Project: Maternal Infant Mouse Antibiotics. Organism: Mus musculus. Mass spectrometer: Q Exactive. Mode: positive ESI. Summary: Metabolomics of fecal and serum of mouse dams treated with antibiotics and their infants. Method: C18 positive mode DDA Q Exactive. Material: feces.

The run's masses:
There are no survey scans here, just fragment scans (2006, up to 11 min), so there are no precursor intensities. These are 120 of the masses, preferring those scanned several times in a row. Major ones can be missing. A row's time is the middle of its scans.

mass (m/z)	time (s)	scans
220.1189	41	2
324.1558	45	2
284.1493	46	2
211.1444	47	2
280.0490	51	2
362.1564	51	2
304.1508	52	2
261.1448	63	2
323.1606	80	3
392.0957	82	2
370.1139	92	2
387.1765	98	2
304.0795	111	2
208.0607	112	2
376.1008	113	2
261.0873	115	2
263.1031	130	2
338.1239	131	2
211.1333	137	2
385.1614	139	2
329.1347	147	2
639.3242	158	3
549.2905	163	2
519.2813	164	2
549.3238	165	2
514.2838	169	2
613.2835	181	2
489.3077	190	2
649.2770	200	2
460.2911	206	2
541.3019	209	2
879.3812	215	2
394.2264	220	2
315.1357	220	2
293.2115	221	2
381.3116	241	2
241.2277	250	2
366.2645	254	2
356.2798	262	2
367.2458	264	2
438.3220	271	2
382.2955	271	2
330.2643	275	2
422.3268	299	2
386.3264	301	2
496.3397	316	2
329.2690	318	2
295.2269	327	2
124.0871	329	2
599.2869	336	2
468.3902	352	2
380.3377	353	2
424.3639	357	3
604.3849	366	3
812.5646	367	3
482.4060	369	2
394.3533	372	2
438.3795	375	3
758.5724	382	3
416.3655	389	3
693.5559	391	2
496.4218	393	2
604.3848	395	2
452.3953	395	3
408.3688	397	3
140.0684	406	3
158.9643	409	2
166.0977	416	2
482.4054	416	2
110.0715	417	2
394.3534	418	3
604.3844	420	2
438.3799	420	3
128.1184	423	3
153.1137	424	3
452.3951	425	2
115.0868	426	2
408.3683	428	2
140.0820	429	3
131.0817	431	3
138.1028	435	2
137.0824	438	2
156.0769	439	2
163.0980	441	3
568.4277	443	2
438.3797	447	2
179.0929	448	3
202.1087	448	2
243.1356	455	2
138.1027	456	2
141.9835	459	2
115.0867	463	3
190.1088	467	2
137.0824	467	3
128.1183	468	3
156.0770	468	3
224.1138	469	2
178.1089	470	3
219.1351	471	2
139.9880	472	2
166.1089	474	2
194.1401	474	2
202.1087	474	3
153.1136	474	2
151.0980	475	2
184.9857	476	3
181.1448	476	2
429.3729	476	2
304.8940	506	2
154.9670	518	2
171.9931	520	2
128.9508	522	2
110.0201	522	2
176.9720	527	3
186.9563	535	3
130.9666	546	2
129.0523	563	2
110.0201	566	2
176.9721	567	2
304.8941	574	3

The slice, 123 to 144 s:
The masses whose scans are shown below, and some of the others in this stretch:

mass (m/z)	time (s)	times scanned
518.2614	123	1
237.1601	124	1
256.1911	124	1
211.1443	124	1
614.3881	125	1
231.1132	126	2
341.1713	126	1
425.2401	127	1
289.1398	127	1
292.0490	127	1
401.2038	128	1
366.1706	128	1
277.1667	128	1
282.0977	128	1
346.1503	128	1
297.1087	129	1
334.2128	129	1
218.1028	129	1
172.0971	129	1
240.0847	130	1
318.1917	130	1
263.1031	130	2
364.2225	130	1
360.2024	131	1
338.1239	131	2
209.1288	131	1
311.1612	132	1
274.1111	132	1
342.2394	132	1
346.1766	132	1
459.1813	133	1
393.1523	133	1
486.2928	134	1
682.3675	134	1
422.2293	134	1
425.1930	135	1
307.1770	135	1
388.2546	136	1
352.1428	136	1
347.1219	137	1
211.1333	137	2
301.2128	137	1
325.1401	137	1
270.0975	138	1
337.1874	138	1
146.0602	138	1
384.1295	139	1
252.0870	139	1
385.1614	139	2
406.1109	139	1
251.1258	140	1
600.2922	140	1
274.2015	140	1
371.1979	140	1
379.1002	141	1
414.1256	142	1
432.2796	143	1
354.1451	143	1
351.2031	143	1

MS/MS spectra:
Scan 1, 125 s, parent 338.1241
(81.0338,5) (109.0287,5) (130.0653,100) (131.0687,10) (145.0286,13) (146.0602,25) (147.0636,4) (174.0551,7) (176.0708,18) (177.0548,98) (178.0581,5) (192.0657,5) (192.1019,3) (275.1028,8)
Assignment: C16H20NO7+; most likely C16H19NO7 as [M+H]+. No structure assigned. This scan alone may not settle the call. Confidence 0.73.
Annotated peaks: 192.0657: C10H10NO3+ loss of C6H10O4 | 177.0548: C10H9O3+ loss of C6H11NO4 | 176.0708: C10H10NO2+ loss of C6H10O5 | 174.0551: C10H8NO2+ loss of C6H12O5 | 146.0602: C9H8NO+ loss of C7H12O6 | 145.0286: C9H5O2+ loss of C7H15NO5 | 130.0653: C9H8N+ | 109.0287: C6H5O2+ | 81.0338: C5H5O+

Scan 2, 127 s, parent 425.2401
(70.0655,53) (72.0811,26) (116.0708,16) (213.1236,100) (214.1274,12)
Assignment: The ion is C20H33N4O6+. Confidence 0.99. Class: Polypeptides.
Annotated peaks: 213.1236: C10H17N2O3+ | 116.0708: C5H10NO2+ | 72.0811: C4H10N+ | 70.0655: C4H8N+

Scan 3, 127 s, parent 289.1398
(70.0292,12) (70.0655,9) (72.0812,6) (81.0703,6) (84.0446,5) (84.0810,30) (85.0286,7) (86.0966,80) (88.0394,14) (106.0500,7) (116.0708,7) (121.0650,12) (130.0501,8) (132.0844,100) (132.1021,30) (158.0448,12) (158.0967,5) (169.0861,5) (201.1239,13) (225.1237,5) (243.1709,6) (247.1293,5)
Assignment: Ion formula probably C12H21N2O6+. Confidence 0.53. Class: Carboxylic acids and derivatives.
Annotated peaks: 247.1293: C10H19N2O5+ loss of C2H2O | 225.1237: C11H17N2O3+ loss of CH2O2 + H2O | 201.1239: C9H17N2O3+ loss of C3H4O3 | 169.0861: C9H13O3+ loss of C3H8N2O3 | 158.0967: C11H12N+ | 158.0448: C6H8NO4+ loss of C6H13NO2 | 132.1021: C6H14NO2+ loss of C6H7NO4 | 130.0501: C5H8NO3+ loss of C7H13NO3 | 121.0650: C8H9O+ loss of C4H12N2O5 | 116.0708: C5H10NO2+ loss of C7H11NO4 | 106.0500: C3H8NO3+ loss of C9H13NO3 | 88.0394: C3H6NO2+ | 86.0966: C5H12N+ | 85.0286: C4H5O2+ | 84.0810: C5H10N+ | 84.0446: C4H6NO+ | 81.0703: C6H9+ | 72.0812: C4H10N+ | 70.0655: C4H8N+ | 70.0292: C3H4NO+

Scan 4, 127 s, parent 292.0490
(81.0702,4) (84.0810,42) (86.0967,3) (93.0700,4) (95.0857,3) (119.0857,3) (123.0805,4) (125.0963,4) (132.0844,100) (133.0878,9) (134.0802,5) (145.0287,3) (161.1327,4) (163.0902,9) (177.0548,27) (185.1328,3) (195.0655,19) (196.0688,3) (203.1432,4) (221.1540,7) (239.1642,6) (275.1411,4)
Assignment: Ion formula probably C10H14NO7S+.

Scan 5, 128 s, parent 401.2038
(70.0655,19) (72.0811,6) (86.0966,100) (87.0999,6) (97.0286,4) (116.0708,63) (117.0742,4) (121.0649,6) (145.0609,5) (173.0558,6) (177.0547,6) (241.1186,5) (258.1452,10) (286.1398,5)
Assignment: C17H29N4O7+; most likely C17H28N4O7 as [M+H]+. No structure assigned. Confidence 0.98.
Annotated peaks: 286.1398: C12H20N3O5+ loss of C5H9NO2 | 258.1452: C11H20N3O4+ loss of C6H9NO3 | 241.1186: C11H17N2O4+ loss of C6H12N2O3 | 177.0547: C10H9O3+ | 173.0558: C6H9N2O4+ | 145.0609: C5H9N2O3+ | 121.0649: C8H9O+ | 116.0708: C5H10NO2+ | 86.0966: C5H12N+ | 72.0811: C4H10N+ | 70.0655: C4H8N+

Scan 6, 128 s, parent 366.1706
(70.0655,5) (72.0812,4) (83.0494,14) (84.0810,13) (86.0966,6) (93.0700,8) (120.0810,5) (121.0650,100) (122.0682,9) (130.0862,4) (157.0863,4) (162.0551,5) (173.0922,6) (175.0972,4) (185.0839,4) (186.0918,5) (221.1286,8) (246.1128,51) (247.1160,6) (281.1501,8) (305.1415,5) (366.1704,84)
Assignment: Ion formula probably C22H24NO4+. This scan alone may not settle the call. Confidence 0.76.
Annotated peaks: 366.1704: C22H24NO4+ (precursor) | 246.1128: C14H16NO3+ loss of C8H8O | 186.0918: C12H12NO+ loss of C10H12O3 | 162.0551: C9H8NO2+ | 157.0863: C8H13O3+ | 130.0862: C6H12NO2+ | 121.0650: C8H9O+ | 120.0810: C8H10N+ | 93.0700: C7H9+ | 86.0966: C5H12N+ | 84.0810: C5H10N+ | 83.0494: C5H7O+ | 72.0812: C4H10N+ | 70.0655: C4H8N+

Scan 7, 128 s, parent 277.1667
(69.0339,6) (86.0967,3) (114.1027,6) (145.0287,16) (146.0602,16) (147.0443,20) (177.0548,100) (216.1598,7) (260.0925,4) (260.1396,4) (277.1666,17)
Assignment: The ion is C14H21N4O2+. This scan alone may not settle the call.

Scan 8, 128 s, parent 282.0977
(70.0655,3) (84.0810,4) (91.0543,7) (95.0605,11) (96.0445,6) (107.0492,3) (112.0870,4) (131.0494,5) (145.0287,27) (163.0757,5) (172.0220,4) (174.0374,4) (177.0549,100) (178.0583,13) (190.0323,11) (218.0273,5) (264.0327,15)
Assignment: The ion is C13H16NO6+. Confidence 0.99.
Annotated peaks: 177.0549: C10H9O3+ loss of C3H7NO3 | 163.0757: C10H11O2+ loss of C3H5NO4 | 145.0287: C9H5O2+ loss of C4H11NO4 | 131.0494: C9H7O+ loss of C4H9NO5 | 96.0445: C5H6NO+ loss of C8H10O5 | 91.0543: C7H7+ loss of C6H9NO6

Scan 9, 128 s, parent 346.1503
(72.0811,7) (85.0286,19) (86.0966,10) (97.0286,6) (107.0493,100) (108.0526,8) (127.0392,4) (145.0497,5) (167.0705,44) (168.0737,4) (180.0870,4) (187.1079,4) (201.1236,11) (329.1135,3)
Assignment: Tentatively Dihydromelilotoside, O=C(O)CCc1ccccc1OC1OC(CO)C(O)C(O)C1O or a related isomer (C15H20O8, [M+NH4]+). Confidence 0.58.
Annotated peaks: 167.0705: C9H11O3+ loss of C6H13NO5 | 145.0497: C6H9O4+ | 107.0493: C7H7O+ | 97.0286: C5H5O2+ | 85.0286: C4H5O2+

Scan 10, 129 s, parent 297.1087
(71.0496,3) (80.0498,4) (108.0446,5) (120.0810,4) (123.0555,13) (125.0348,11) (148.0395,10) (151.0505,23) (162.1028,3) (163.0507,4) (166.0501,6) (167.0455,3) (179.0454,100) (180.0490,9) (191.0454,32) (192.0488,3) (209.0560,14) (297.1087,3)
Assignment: Ion formula probably C13H17N2O6+. Confidence 0.77.
Annotated peaks: 297.1087: C13H17N2O6+ (precursor) | 209.0560: C9H9N2O4+ loss of C4H8O2 | 191.0454: C9H7N2O3+ loss of C4H10O3 | 179.0454: C8H7N2O3+ loss of C5H10O3 | 166.0501: C8H8NO3+ loss of C5H9NO3 | 151.0505: C7H7N2O2+ loss of C6H10O4 | 148.0395: C8H6NO2+ loss of C5H11NO4 | 125.0348: C5H5N2O2+ loss of C8H12O4 | 123.0555: C6H7N2O+ loss of C7H10O5 | 120.0810: C8H10N+ loss of C5H7NO6 | 108.0446: C6H6NO+ loss of C7H11NO5

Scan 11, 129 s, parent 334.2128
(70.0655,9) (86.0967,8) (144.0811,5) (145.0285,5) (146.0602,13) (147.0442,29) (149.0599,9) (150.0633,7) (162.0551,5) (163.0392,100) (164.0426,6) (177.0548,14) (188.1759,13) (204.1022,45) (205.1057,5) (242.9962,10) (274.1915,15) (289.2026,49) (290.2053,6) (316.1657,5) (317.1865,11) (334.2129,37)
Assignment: C18H28N3O3+; most likely C18H27N3O3 as [M+H]+. No structure assigned. Confidence 0.77.
Ranked candidates for C18H27N3O3 [M+H]+: CC(=O)NCCCCNCCCNC(=O)C=Cc1ccc(O)cc1 (in silico): 0.05 | CC(=O)NCCCNCCCCNC(=O)C=Cc1ccc(O)cc1 (in silico): 0.05 | something else: 0.90
Annotated peaks: 334.2129: C18H28N3O3+ (precursor) | 317.1865: C18H25N2O3+ loss of NH3 | 274.1915: C16H24N3O+ loss of C2H4O2 | 204.1022: C12H14NO2+ loss of C6H14N2O | 188.1759: C9H22N3O+ loss of C9H6O2 | 177.0548: C10H9O3+ loss of C8H19N3 | 163.0392: C9H7O3+ loss of C9H21N3 | 162.0551: C9H8NO2+ loss of C9H20N2O | 149.0599: C9H9O2+ loss of C9H19N3O | 147.0442: C9H7O2+ loss of C9H21N3O | 146.0602: C9H8NO+ loss of C9H20N2O2 | 145.0285: C9H5O2+ loss of C9H23N3O | 144.0811: C10H10N+ loss of C8H18N2O3 | 86.0967: C5H12N+ | 70.0655: C4H8N+

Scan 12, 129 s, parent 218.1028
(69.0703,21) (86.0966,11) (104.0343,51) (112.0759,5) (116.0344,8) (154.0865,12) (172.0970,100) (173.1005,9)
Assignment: C9H16NO5+; most likely C9H15NO5 as [M+H]+. No structure assigned. Confidence 0.99. Class: Carboxylic acids and derivatives.
Ranked candidates for C9H15NO5 [M+H]+: 2-[(2-carboxyacetyl)amino]-3-methylpentanoic acid, CCC(C)C(NC(=O)CC(=O)O)C(=O)O (in silico): 0.19 | something else: 0.81
Annotated peaks: 172.0970: C8H14NO3+ loss of CH2O2 | 154.0865: C8H12NO2+ loss of CH2O2 + H2O | 116.0344: C4H6NO3+ loss of C5H10O2 | 112.0759: C6H10NO+ loss of C3H6O4 | 104.0343: C3H6NO3+ loss of C6H10O2 | 86.0966: C5H12N+ loss of C4H4O5 | 69.0703: C5H9+ loss of C4H7NO5

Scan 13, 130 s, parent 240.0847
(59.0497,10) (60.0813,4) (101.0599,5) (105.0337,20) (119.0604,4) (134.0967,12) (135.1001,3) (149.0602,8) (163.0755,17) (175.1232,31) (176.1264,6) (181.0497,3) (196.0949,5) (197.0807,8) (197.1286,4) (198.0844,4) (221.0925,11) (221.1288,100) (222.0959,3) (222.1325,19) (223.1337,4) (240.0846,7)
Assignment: Appears at about the same time as scan 12, and together they fit one molecule, C9H15NO5, as [M+H]+ there and [M+Na]+ here. That would make the ion C9H15NNaO5+.

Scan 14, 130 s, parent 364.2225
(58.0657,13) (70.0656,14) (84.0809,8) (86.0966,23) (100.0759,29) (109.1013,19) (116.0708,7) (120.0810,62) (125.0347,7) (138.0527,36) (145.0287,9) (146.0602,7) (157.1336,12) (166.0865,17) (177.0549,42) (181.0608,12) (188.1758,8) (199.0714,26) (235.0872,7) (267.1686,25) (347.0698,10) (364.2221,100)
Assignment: Ion formula probably C17H31N3NaO4+. This scan alone may not settle the call. Confidence 0.69.
Annotated peaks: 364.2221: C17H31N3NaO4+ (precursor) | 267.1686: C12H24N2NaO3+ loss of C5H7NO | 199.0714: C8H11N2O4+ loss of C9H20NNa | 188.1758: C9H22N3O+ loss of C8H9NaO3 | 181.0608: C8H9N2O3+ | 177.0549: C10H9O3+ | 166.0865: C9H12NO2+ loss of C8H19N2NaO2 | 157.1336: C8H17N2O+ | 146.0602: C9H8NO+ | 145.0287: C9H5O2+ | 138.0527: C5H9NNaO2+ | 125.0347: C5H5N2O2+ | 120.0810: C8H10N+ | 116.0708: C5H10NO2+ | 109.1013: C8H13+ | 100.0759: C5H10NO+ | 86.0966: C5H12N+ | 84.0809: C5H10N+ | 70.0656: C4H8N+ | 58.0657: C3H8N+

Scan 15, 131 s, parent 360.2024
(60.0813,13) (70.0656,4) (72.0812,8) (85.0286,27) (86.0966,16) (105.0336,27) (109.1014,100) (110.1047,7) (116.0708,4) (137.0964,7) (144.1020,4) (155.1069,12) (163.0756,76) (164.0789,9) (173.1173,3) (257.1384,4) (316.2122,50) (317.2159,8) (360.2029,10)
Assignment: C17H30NO7+; most likely C17H29NO7 as [M+H]+. No structure assigned. This scan alone may not settle the call. Confidence 0.77.
Annotated peaks: 360.2029: C17H30NO7+ (precursor) | 316.2122: C16H30NO5+ loss of CO2 | 163.0756: C10H11O2+ | 155.1069: C9H15O2+ | 137.0964: C9H13O+ | 116.0708: C5H10NO2+ | 109.1014: C8H13+ | 105.0336: C7H5O+ | 86.0966: C5H12N+ | 85.0286: C4H5O2+ | 72.0812: C4H10N+ | 70.0656: C4H8N+ | 60.0813: C3H10N+

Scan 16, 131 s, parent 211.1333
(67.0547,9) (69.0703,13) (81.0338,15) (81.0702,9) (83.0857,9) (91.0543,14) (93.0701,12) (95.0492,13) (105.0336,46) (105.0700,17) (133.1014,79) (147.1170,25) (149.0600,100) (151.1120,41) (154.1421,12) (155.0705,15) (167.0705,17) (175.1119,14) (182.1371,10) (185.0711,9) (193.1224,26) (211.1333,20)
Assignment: [M+H]+ of C12H18O3; best candidate, uncertain: Jasmonic acid, CCC=CCC1C(=O)CCC1CC(=O)O. Confidence 0.53.
Ranked candidates for C12H18O3 [M+H]+: Jasmonic acid, CCC=CCC1C(=O)CCC1CC(=O)O: 0.53 | something else: 0.47
Annotated peaks: 211.1333: C12H19O3+ (precursor) | 193.1224: C12H17O2+ loss of H2O | 175.1119: C12H15O+ loss of 2 H2O | 167.0705: C9H11O3+ loss of C3H8 | 155.0705: C8H11O3+ loss of C4H8 | 151.1120: C10H15O+ loss of C2H4O2 | 149.0600: C9H9O2+ | 147.1170: C11H15+ loss of CH2O2 + H2O | 133.1014: C10H13+ loss of C2H6O3 | 105.0700: C8H9+ loss of C4H10O3 | 105.0336: C7H5O+ | 95.0492: C6H7O+ loss of C6H12O2 | 93.0701: C7H9+ loss of C5H10O3 | 91.0543: C7H7+ loss of C5H12O3 | 83.0857: C6H11+ loss of C6H8O3 | 81.0702: C6H9+ loss of C6H10O3 | 81.0338: C5H5O+ loss of C7H14O2 | 69.0703: C5H9+ loss of C7H10O3 | 67.0547: C5H7+ loss of C7H12O3

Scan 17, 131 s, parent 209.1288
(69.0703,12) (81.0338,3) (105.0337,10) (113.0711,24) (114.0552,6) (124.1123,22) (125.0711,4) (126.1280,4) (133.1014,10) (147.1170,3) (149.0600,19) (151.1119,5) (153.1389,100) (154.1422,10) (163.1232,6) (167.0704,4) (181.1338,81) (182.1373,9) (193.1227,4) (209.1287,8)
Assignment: The ion is C11H17N2O2+. Confidence 0.91.
Annotated peaks: 209.1287: C11H17N2O2+ (precursor) | 181.1338: C10H17N2O+ loss of CO | 163.1232: C10H15N2+ loss of CH2O2 | 153.1389: C9H17N2+ loss of C2O2 | 151.1119: C10H15O+ loss of CH2N2O | 149.0600: C9H9O2+ loss of C2H8N2 | 133.1014: C10H13+ loss of CH4N2O2 | 126.1280: C8H16N+ loss of C3HNO2 | 125.0711: C6H9N2O+ loss of C5H8O | 124.1123: C8H14N+ loss of C3H3NO2 | 114.0552: C5H8NO2+ loss of C6H9N | 113.0711: C5H9N2O+ loss of C6H8O | 105.0337: C7H5O+ loss of C4H12N2O | 69.0703: C5H9+ loss of C6H8N2O2

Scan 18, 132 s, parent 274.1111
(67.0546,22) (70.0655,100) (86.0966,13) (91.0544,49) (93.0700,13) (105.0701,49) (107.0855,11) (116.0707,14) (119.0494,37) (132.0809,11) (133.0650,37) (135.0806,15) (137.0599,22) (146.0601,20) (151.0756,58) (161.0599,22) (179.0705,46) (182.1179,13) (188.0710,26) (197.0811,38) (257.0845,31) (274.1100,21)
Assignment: The ion is C12H20NO4S+. Confidence 0.92.
Annotated peaks: 274.1100: C12H20NO4S+ (precursor) | 257.0845: C12H17O4S+ loss of NH3 | 197.0811: C10H13O4+ loss of C2H7NS | 188.0710: C11H10NO2+ | 182.1179: C10H16NO2+ loss of C2H4O2S | 179.0705: C10H11O3+ | 161.0599: C10H9O2+ | 151.0756: C9H11O2+ loss of C3H9NO2S | 146.0601: C9H8NO+ | 137.0599: C8H9O2+ loss of C4H11NO2S | 135.0806: C9H11O+ loss of C3H9NO3S | 133.0650: C9H9O+ | 132.0809: C9H10N+ | 119.0494: C8H7O+ | 116.0707: C5H10NO2+ loss of C7H10O2S | 107.0855: C8H11+ loss of C4H9NO4S | 105.0701: C8H9+ loss of C4H11NO4S | 93.0700: C7H9+ loss of C5H11NO4S | 91.0544: C7H7+ loss of C5H13NO4S | 86.0966: C5H12N+ loss of C7H8O4S | 70.0655: C4H8N+ | 67.0546: C5H7+

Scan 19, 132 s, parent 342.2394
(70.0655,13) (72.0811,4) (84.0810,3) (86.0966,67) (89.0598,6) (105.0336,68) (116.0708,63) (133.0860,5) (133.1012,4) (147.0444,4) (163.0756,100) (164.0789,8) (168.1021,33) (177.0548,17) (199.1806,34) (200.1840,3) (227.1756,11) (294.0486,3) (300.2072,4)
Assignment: Tentatively Ile-Ile-Pro, CCC(C)C(N)C(=O)NC(C(=O)N1CCCC1C(=O)O)C(C)CC or a related isomer (C17H31N3O4, [M+H]+). Confidence 0.52.
Ranked candidates for C17H31N3O4 [M+H]+: Ile-Ile-Pro, CCC(C)C(N)C(=O)NC(C(=O)N1CCCC1C(=O)O)C(C)CC: 0.06 | Ile-Leu-Pro, CCC(C)C(N)C(=O)NC(CC(C)C)C(=O)N1CCCC1C(=O)O: 0.04 | something else: 0.90
Annotated peaks: 227.1756: C12H23N2O2+ loss of C5H9NO2 | 199.1806: C11H23N2O+ loss of C6H9NO3 | 177.0548: C10H9O3+ | 168.1021: C9H14NO2+ loss of C8H18N2O2 | 163.0756: C10H11O2+ | 116.0708: C5H10NO2+ | 105.0336: C7H5O+ | 86.0966: C5H12N+ | 72.0811: C4H10N+ | 70.0655: C4H8N+

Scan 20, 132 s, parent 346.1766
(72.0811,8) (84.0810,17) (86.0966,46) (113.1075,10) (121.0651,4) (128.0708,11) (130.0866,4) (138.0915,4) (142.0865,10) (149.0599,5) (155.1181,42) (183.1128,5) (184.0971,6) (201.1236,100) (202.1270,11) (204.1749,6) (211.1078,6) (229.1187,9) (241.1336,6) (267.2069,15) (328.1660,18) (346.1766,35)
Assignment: Ion formula probably C18H24N3O4+. Confidence 0.70.
Ranked candidates for C18H23N3O4 [M+H]+: CC(=O)NC(CCCCNCC(=O)c1c[nH]c2ccccc12)C(=O)O (in silico): 0.16 | something else: 0.84
Annotated peaks: 346.1766: C18H24N3O4+ (precursor) | 328.1660: C18H22N3O3+ loss of H2O | 241.1336: C15H17N2O+ loss of C3H7NO3 | 229.1187: C10H17N2O4+ loss of C8H7N | 211.1078: C10H15N2O3+ loss of C8H9NO | 204.1749: C14H22N+ loss of C4H2N2O4 | 201.1236: C9H17N2O3+ loss of C9H7NO | 184.0971: C9H14NO3+ loss of C9H10N2O | 183.1128: C9H15N2O2+ loss of C9H9NO2 | 155.1181: C8H15N2O+ loss of C10H9NO3 | 149.0599: C9H9O2+ loss of C9H15N3O2 | 142.0865: C7H12NO2+ | 138.0915: C8H12NO+ | 130.0866: C6H12NO2+ | 128.0708: C6H10NO2+ | 121.0651: C8H9O+ | 113.1075: C6H13N2+ | 86.0966: C5H12N+ | 84.0810: C5H10N+ | 72.0811: C4H10N+

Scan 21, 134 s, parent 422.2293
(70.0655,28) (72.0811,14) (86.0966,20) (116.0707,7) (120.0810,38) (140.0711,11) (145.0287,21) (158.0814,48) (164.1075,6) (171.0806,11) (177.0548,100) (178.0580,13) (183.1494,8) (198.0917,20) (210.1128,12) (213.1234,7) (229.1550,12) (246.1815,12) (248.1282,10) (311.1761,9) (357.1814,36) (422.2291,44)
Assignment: Ion formula probably C21H32N3O6+. Confidence 0.80.
Annotated peaks: 422.2291: C21H32N3O6+ (precursor) | 357.1814: C20H25N2O4+ | 311.1761: C19H23N2O2+ | 248.1282: C14H18NO3+ loss of C7H14N2O3 | 246.1815: C11H24N3O3+ loss of C10H8O3 | 229.1550: C11H21N2O3+ loss of C10H11NO3 | 213.1234: C10H17N2O3+ | 210.1128: C11H16NO3+ | 198.0917: C13H12NO+ | 183.1494: C10H19N2O+ | 177.0548: C10H9O3+ | 171.0806: C12H11O+ | 164.1075: C10H14NO+ | 158.0814: C7H12NO3+ | 145.0287: C9H5O2+ | 140.0711: C7H10NO2+ | 120.0810: C8H10N+ | 116.0707: C5H10NO2+ | 86.0966: C5H12N+ | 72.0811: C4H10N+ | 70.0655: C4H8N+

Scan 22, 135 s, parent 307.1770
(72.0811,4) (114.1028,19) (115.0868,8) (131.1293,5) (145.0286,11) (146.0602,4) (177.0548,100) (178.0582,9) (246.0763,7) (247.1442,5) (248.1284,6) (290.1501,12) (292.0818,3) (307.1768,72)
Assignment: Likely Feruloyl agmatine, COc1cc(C=CC(=O)NCCCCNC(=N)N)ccc1O or a close isomer (C15H22N4O3, [M+H]+). Confidence 0.89. Class: Cinnamic acids and derivatives.
Ranked candidates for C15H22N4O3 [M+H]+: Feruloyl agmatine, COc1cc(C=CC(=O)NCCCCNC(=N)N)ccc1O: 0.43 | something else: 0.57
Annotated peaks: 307.1768: C15H23N4O3+ (precursor) | 290.1501: C15H20N3O3+ loss of NH3 | 248.1284: C14H18NO3+ loss of CH5N3 | 247.1442: C14H19N2O2+ loss of CH4N2O | 177.0548: C10H9O3+ loss of C5H14N4 | 146.0602: C9H8NO+ loss of C6H15N3O2 | 145.0286: C9H5O2+ loss of C6H18N4O | 131.1293: C5H15N4+ loss of C10H8O3 | 115.0868: C5H11N2O+ loss of C10H12N2O2 | 114.1028: C5H12N3+ loss of C10H11NO3 | 72.0811: C4H10N+

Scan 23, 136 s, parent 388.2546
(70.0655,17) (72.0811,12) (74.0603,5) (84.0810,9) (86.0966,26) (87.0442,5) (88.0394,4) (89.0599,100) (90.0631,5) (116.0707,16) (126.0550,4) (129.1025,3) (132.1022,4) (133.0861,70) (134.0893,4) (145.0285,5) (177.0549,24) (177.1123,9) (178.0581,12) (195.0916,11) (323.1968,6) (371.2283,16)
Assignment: The ion is C16H38NO9+. Confidence 0.99. Class: Organooxygen compounds.
Annotated peaks: 371.2283: C16H35O9+ loss of NH3 | 177.1123: C8H17O4+ | 177.0549: C10H9O3+ | 145.0285: C9H5O2+ | 133.0861: C6H13O3+ | 89.0599: C4H9O2+ | 87.0442: C4H7O2+

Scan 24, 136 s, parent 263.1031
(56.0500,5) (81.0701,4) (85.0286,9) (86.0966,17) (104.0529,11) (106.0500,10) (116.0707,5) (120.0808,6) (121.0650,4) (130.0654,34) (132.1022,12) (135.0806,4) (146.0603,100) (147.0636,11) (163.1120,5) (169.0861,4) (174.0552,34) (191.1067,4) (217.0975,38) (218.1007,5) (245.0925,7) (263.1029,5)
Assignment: C13H15N2O4+; most likely C13H14N2O4 as [M+H]+. No structure assigned. Confidence 0.90. Class: Carboxylic acids and derivatives.
Ranked candidates for C13H14N2O4 [M+H]+: 2-[[2-(6-hydroxy-1H-indol-3-yl)acetyl]amino]propanoic acid, CC(NC(=O)Cc1c[nH]c2cc(O)ccc12)C(=O)O: 0.10 | something else: 0.90
Annotated peaks: 263.1029: C13H15N2O4+ (precursor) | 245.0925: C13H13N2O3+ loss of H2O | 217.0975: C12H13N2O2+ loss of CH2O2 | 191.1067: C12H15O2+ loss of CN2O2 | 174.0552: C10H8NO2+ loss of C3H7NO2 | 163.1120: C11H15O+ loss of C2N2O3 | 146.0603: C9H8NO+ loss of C4H7NO3 | 135.0806: C9H11O+ loss of C4H4N2O3 | 130.0654: C9H8N+ loss of C4H7NO4 | 121.0650: C8H9O+ loss of C5H6N2O3 | 120.0808: C8H10N+ loss of C5H5NO4 | 116.0707: C5H10NO2+ loss of C8H5NO2 | 106.0500: C3H8NO3+ loss of C10H7NO | 85.0286: C4H5O2+ loss of C9H10N2O2 | 56.0500: C3H6N+

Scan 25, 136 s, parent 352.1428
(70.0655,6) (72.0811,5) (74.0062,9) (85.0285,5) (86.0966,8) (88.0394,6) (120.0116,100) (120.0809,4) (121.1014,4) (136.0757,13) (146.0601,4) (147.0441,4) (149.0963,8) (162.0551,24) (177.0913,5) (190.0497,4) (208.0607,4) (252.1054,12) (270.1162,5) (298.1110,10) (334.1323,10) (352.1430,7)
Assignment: C14H26NO7S+; most likely C14H25NO7S as [M+H]+. No structure assigned. Confidence 0.82.
Annotated peaks: 352.1430: C14H26NO7S+ (precursor) | 334.1323: C14H24NO6S+ loss of H2O | 298.1110: C14H20NO4S+ loss of 3 H2O | 270.1162: C13H20NO3S+ | 252.1054: C13H18NO2S+ | 190.0497: C10H8NO3+ | 177.0913: C11H13O2+ | 162.0551: C9H8NO2+ | 149.0963: C10H13O+ | 147.0441: C9H7O2+ | 146.0601: C9H8NO+ | 136.0757: C8H10NO+ | 120.0809: C8H10N+ | 120.0116: C3H6NO2S+ | 88.0394: C3H6NO2+ | 86.0966: C5H12N+ | 85.0285: C4H5O2+ | 74.0062: C2H4NS+ | 72.0811: C4H10N+ | 70.0655: C4H8N+

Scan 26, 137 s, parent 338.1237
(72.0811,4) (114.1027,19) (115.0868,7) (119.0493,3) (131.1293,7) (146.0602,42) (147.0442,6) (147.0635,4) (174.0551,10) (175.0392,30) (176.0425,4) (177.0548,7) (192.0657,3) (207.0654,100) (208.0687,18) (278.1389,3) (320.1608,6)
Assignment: C16H20NO7+; most likely C16H19NO7 as [M+H]+. No structure assigned. Confidence 0.76.
Annotated peaks: 207.0654: C11H11O4+ loss of C5H9NO3 | 177.0548: C10H9O3+ loss of C6H11NO4 | 175.0392: C10H7O3+ loss of C6H13NO4 | 174.0551: C10H8NO2+ loss of C6H12O5 | 147.0442: C9H7O2+ loss of C7H13NO5 | 146.0602: C9H8NO+ loss of C7H12O6

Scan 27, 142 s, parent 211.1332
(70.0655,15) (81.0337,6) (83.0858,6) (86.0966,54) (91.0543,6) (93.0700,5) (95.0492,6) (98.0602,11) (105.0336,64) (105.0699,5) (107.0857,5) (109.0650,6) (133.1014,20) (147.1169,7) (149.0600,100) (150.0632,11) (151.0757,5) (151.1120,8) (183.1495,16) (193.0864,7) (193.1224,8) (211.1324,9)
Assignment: Fragments with one fitting formula: 151.1120 C10H15O+, 147.1169 C11H15+, 133.1014 C10H13+, 109.0650 C7H9O+, 107.0857 C8H11+, 95.0492 C6H7O+, 93.0700 C7H9+, 91.0543 C7H7+, 86.0966 C5H12N+, 83.0858 C6H11+, 81.0337 C5H5O+. No formula scored well. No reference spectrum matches.

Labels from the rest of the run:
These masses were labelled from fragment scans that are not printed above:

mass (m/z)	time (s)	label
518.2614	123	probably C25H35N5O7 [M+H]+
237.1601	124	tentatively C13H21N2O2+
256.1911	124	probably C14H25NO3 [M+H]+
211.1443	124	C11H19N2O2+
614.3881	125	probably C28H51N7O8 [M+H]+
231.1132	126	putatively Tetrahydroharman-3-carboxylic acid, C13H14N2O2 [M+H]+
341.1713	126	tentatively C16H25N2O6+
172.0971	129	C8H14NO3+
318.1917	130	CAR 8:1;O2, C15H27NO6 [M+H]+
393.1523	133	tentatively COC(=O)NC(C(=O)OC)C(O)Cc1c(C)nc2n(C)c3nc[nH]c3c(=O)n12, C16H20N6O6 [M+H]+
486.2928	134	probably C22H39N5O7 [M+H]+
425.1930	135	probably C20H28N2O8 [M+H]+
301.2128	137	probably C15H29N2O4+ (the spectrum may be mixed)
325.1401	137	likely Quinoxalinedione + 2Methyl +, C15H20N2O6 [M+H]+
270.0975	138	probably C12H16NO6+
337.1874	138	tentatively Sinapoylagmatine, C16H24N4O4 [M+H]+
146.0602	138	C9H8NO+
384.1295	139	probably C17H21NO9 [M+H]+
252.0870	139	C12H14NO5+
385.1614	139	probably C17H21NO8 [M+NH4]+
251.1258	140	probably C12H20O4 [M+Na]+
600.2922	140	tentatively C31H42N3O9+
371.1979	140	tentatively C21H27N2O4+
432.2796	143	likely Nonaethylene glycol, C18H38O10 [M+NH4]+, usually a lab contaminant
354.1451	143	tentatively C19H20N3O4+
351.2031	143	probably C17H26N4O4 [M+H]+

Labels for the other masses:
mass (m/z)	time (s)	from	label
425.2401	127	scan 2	C20H33N4O6+
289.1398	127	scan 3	tentatively C12H21N2O6+
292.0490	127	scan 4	tentatively C10H14NO7S+
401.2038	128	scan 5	probably C17H28N4O7 [M+H]+
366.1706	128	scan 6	tentatively C22H24NO4+
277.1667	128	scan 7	probably C14H21N4O2+
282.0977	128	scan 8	C13H16NO6+
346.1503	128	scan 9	tentatively Dihydromelilotoside or an isomer, C15H20O8 [M+NH4]+
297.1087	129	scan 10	tentatively C13H17N2O6+
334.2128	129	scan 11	probably C18H27N3O3 [M+H]+
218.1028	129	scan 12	probably C9H15NO5 [M+H]+
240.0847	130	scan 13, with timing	probably [M+Na]+ of the molecule that gives 218.1028 (C9H15NO5)
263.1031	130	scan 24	probably C13H14N2O4 [M+H]+
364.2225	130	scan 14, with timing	probably [M+Na]+ of the molecule that gives 342.2394 (tentatively Ile-Ile-Pro or an isomer)
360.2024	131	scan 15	probably C17H29NO7 [M+H]+
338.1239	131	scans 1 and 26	probably C16H19NO7 [M+H]+
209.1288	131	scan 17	C11H17N2O2+
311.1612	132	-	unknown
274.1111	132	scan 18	C12H20NO4S+
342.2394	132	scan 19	tentatively Ile-Ile-Pro or an isomer, C17H31N3O4 [M+H]+
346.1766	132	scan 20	tentatively C18H24N3O4+
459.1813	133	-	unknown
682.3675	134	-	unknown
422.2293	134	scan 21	tentatively C21H32N3O6+
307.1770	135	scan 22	likely Feruloyl agmatine or an isomer, C15H22N4O3 [M+H]+
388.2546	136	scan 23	C16H38NO9+
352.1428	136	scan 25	probably C14H25NO7S [M+H]+
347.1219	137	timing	probably [M+Na]+ of the molecule that gives 325.1401 (likely Quinoxalinedione + 2Methyl +)
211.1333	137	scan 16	tentatively Jasmonic acid, C12H18O3 [M+H]+
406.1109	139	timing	probably [M+Na]+ of the molecule that gives 384.1295 (C17H21NO9)
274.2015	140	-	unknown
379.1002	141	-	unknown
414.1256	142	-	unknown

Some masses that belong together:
- At 129 s, 2 masses probably come from one molecule, C9H15NO5: 218.1028 [M+H]+ and 240.0847 [M+Na]+.
- At 132 s, 2 masses probably come from one molecule, tentatively Ile-Ile-Pro or an isomer (C17H31N3O4): 342.2394 [M+H]+ and 364.2225 [M+Na]+.
- At 137 s, 2 masses probably come from one molecule, likely Quinoxalinedione + 2Methyl + (C15H20N2O6): 325.1401 [M+H]+ and 347.1219 [M+Na]+.
- At 139 s, 2 masses probably come from one molecule, C17H21NO9: 384.1295 [M+H]+ and 406.1109 [M+Na]+.